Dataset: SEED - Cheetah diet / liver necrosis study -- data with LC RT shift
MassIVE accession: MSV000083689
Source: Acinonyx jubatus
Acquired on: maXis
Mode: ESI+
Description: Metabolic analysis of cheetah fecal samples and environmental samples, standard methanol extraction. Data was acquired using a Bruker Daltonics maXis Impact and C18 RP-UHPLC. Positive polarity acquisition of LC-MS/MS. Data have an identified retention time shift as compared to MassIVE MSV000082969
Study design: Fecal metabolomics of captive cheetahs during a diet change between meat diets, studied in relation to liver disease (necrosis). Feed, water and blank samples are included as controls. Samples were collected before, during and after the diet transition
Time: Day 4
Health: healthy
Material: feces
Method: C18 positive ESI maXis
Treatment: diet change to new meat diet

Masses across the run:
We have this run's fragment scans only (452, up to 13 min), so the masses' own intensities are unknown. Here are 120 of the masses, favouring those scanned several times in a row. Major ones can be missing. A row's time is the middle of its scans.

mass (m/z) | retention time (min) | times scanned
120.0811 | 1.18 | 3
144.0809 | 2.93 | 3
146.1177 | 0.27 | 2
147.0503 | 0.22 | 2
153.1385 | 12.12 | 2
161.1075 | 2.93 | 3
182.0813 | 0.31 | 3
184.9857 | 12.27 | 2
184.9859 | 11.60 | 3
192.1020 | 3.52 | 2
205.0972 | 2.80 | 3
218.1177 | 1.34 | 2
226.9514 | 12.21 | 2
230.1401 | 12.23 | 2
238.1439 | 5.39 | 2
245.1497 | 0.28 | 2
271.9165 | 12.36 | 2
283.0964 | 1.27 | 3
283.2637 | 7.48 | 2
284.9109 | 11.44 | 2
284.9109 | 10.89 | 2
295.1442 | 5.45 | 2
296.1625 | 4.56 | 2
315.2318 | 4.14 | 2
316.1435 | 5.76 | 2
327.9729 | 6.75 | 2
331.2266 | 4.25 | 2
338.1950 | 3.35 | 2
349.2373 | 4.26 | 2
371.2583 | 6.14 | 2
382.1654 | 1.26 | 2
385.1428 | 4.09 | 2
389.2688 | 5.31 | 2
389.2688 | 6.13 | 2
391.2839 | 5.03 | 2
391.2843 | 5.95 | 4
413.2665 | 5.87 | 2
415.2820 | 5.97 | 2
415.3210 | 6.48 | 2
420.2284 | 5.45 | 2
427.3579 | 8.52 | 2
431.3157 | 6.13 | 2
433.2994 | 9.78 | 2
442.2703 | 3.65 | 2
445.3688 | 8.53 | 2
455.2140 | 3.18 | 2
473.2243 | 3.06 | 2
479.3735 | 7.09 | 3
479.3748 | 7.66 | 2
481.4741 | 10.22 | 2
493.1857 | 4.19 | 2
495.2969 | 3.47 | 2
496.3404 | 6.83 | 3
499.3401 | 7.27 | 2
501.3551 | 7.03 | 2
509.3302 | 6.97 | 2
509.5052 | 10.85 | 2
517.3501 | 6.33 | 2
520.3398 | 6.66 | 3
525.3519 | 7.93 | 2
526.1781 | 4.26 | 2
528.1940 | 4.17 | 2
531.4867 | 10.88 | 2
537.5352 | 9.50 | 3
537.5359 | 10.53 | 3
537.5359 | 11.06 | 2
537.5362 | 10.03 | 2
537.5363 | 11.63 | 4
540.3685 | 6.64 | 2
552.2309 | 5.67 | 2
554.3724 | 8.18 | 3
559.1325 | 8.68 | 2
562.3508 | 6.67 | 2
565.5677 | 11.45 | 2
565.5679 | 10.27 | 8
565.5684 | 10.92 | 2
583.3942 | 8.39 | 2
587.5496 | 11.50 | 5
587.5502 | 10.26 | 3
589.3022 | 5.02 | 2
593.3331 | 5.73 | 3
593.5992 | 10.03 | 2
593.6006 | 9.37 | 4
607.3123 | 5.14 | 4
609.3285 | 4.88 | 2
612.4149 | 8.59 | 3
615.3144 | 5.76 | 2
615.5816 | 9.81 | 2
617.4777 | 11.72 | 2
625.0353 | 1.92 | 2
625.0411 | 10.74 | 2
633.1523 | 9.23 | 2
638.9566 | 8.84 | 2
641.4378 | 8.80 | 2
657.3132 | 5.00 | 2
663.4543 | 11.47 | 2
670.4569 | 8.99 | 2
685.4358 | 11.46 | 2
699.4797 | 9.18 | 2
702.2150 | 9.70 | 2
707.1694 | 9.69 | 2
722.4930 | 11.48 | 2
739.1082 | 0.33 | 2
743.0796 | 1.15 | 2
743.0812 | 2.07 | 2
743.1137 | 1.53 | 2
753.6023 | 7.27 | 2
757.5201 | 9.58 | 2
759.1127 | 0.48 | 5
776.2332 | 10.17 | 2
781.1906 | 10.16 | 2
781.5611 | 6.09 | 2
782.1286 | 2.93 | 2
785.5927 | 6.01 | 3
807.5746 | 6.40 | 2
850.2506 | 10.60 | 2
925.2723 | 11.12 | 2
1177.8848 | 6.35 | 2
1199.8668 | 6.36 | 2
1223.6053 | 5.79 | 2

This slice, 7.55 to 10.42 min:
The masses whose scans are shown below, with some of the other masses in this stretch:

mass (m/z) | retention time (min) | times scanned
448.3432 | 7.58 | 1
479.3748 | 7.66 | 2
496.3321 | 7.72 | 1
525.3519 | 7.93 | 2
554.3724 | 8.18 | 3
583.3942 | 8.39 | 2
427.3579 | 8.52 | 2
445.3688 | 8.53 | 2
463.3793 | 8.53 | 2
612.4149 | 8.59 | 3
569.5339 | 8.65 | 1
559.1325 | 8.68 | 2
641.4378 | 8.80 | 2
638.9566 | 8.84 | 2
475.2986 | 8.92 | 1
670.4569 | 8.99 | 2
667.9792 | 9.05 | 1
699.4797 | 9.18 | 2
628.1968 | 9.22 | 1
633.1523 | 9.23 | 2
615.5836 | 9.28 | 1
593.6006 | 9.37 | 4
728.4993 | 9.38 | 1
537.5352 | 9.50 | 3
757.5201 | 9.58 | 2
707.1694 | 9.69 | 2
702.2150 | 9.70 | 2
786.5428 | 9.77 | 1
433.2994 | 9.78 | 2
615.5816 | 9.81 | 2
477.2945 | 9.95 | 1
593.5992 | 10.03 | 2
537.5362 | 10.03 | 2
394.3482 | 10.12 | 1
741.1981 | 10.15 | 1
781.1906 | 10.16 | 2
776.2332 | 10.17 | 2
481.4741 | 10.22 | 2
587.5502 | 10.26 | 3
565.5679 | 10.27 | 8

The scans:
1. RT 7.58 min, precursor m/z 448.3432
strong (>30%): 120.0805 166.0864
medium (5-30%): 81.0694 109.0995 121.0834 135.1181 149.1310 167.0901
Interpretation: Assigned product ions: 166.0864 C9H12NO2+, 120.0805 C8H10N+, 81.0694 C6H9+. Ion formula C27H46NO4+; adduct and structure open. Estimated probability 1.00.

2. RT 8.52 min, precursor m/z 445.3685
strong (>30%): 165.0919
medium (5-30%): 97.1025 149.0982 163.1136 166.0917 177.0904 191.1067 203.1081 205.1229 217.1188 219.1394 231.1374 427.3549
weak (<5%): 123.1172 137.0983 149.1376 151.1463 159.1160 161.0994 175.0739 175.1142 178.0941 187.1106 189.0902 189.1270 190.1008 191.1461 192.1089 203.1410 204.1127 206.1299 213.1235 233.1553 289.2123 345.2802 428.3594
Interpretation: Ion formula C29H49O3+; adduct and structure open. Estimated probability 0.98. Likely class: Prenol lipids. A better scan would help confirm this.

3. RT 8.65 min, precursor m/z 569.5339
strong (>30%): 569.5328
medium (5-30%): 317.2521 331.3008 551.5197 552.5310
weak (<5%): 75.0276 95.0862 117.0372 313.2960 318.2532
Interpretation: Reads as inorganic or metal-containing ion. A better scan would help confirm this. Estimated probability 0.78.

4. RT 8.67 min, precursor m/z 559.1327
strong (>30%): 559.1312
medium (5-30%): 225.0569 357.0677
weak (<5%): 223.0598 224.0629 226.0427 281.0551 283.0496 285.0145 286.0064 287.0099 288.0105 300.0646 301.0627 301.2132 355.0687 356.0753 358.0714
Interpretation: Reads as siloxane background ion. A better scan would help confirm this. Estimated probability 0.93.

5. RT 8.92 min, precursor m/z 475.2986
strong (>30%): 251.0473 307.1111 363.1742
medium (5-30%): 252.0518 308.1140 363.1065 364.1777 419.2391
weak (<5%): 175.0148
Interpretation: Fragment formulas: 251.0473 C12H12O4P+, 175.0148 C6H8O4P+. Ion C28H44O4P+, likely [M+H]+ of C28H43O4P; structure open.

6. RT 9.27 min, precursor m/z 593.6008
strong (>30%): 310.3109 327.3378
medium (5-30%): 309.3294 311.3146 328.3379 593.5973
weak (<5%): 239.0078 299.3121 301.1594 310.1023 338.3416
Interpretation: Fragment formulas: 327.3378 C20H43N2O+, 310.3109 C20H40NO+. Likely CCCCCCCCCCCCCCCCCC(=O)NCCNC(=O)CCCCCCCCCCCCCCCCC or a close isomer (C38H76N2O2, [M+H]+). Estimated probability 0.75.

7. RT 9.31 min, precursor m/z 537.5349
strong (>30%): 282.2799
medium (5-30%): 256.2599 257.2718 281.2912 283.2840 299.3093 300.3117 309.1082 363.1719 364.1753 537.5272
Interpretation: [M+H]+ of C34H68N2O2; a weak lead is N-[2-(hexadecanoylamino)ethyl]hexadecanamide, CCCCCCCCCCCCCCCC(=O)NCCNC(=O)CCCCCCCCCCCCCCC or something close to it. Estimated probability 0.67. Likely class: Fatty Acyls. A better scan would help confirm this.

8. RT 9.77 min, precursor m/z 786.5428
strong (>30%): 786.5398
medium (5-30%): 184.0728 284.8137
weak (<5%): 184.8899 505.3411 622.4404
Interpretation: Assigned ions: 622.4404 C39H61NO3P+, 184.0728 C5H15NO4P+. Tentative composition C46H77NO7P+.

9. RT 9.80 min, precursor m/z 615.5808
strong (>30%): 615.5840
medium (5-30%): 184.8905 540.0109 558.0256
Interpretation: Ion formula C38H76N2NaO2+; adduct and structure open. This ion alone may not settle the call.

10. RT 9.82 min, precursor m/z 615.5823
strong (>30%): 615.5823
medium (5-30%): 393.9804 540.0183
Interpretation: Tentative composition C38H76N2NaO2+. This ion alone may not settle the call.

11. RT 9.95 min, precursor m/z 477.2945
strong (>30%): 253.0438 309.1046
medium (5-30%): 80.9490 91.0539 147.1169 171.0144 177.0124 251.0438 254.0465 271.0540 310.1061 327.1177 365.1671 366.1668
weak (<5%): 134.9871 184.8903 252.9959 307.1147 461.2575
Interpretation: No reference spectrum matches. No confident formula. Fragments with one fitting formula: 147.1169 C11H15+, 91.0539 C7H7+.

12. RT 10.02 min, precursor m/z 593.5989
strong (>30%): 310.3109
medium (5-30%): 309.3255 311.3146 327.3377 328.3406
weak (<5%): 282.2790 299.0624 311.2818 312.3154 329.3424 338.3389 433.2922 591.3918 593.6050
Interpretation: Likely CCCCCCCCCCCCCCCCCC(=O)NCCNC(=O)CCCCCCCCCCCCCCCCC or a close isomer (C38H76N2O2, [M+H]+). Estimated probability 0.75.

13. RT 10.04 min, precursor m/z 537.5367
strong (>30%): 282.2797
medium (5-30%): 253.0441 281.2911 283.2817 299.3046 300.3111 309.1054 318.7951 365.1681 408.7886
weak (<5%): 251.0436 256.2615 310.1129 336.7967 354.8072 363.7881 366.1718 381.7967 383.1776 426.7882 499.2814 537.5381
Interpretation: [M+H]+ of C34H68N2O2; a weak lead is N-[2-(hexadecanoylamino)ethyl]hexadecanamide, CCCCCCCCCCCCCCCC(=O)NCCNC(=O)CCCCCCCCCCCCCCC or something close to it. Estimated probability 0.63. Likely class: Fatty Acyls.

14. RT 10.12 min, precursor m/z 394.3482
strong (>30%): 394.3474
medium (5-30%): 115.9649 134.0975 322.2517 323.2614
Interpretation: Ion formula C28H44N+; adduct and structure open. A better scan would help confirm this.

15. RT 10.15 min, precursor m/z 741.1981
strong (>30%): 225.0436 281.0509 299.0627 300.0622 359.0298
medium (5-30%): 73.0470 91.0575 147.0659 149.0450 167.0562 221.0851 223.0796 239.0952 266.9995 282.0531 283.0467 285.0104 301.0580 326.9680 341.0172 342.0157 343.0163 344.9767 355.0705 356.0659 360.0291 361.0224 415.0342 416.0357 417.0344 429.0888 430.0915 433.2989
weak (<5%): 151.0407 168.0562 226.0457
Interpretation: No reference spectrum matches. No confident formula. Fragments with one fitting formula: 167.0562 C6H7N4O2+, 149.0450 C5H9O5+.

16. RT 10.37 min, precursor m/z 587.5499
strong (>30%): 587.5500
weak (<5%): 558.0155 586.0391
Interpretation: Ion formula C36H72N2NaO2+; adduct and structure open. This ion alone may not settle the call.

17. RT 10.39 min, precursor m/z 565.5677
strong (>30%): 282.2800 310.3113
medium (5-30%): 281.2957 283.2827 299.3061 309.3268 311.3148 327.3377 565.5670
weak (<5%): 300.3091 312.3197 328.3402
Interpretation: Likely N-[2-(hexadecanoylamino)ethyl]octadecanamide, CCCCCCCCCCCCCCCCCC(=O)NCCNC(=O)CCCCCCCCCCCCCCC or a close isomer (C36H72N2O2, [M+H]+). Estimated probability 0.73. Likely class: Fatty Acyls.

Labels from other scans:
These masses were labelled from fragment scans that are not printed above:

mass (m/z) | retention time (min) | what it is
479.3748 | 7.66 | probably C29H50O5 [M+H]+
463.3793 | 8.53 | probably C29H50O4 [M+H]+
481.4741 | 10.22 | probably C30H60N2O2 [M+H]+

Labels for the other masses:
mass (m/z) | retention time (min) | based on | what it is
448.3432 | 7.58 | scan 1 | C27H46NO4+
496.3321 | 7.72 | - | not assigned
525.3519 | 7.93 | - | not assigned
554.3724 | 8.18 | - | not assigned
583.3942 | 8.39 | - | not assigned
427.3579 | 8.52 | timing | probably [M+H-2H2O]+ of the molecule that gives 463.3793 (C29H50O4)
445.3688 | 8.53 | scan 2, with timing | probably [M+H-H2O]+ of the molecule that gives 463.3793 (C29H50O4)
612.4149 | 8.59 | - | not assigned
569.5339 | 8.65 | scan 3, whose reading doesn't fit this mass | not assigned
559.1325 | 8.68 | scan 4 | probably a siloxane background ion
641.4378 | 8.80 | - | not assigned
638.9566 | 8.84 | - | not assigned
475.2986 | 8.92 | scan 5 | probably C28H43O4P [M+H]+
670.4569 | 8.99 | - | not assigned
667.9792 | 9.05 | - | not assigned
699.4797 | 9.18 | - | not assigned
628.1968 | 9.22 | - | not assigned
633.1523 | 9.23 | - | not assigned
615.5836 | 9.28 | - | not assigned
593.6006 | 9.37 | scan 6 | likely CCCCCCCCCCCCCCCCCC(=O)NCCNC(=O)CCCCCCCCCCCCCCCCC or an isomer, C38H76N2O2 [M+H]+, usually a lab contaminant
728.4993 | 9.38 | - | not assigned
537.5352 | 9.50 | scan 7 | tentatively N-[2-(hexadecanoylamino)ethyl]hexadecanamide or an isomer, C34H68N2O2 [M+H]+, usually a lab contaminant
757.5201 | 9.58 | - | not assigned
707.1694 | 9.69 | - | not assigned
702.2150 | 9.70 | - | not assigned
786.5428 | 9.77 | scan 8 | tentatively C46H77NO7P+
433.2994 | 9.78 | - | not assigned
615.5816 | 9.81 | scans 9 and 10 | probably C38H76N2NaO2+
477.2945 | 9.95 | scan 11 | not assigned
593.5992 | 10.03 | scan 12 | likely CCCCCCCCCCCCCCCCCC(=O)NCCNC(=O)CCCCCCCCCCCCCCCCC or an isomer, C38H76N2O2 [M+H]+, usually a lab contaminant
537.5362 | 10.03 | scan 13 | tentatively N-[2-(hexadecanoylamino)ethyl]hexadecanamide or an isomer, C34H68N2O2 [M+H]+, usually a lab contaminant
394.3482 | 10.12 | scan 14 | probably C28H44N+
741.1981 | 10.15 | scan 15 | not assigned
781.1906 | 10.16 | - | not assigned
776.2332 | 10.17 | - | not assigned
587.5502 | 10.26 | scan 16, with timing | probably [M+Na]+ of the molecule that gives 565.5679 (likely N-[2-(hexadecanoylamino)ethyl]octadecanamide or an isomer), usually a lab contaminant
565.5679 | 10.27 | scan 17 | likely N-[2-(hexadecanoylamino)ethyl]octadecanamide or an isomer, C36H72N2O2 [M+H]+, usually a lab contaminant

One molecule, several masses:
- At 8.53 min, 3 masses probably come from one molecule, C29H50O4: 463.3793 [M+H]+, 445.3688 [M+H-H2O]+ and 427.3579 [M+H-2H2O]+.
- At 10.27 min, 2 masses probably come from one molecule, likely N-[2-(hexadecanoylamino)ethyl]octadecanamide or an isomer (C36H72N2O2), usually a lab contaminant: 565.5679 [M+H]+ and 587.5502 [M+Na]+.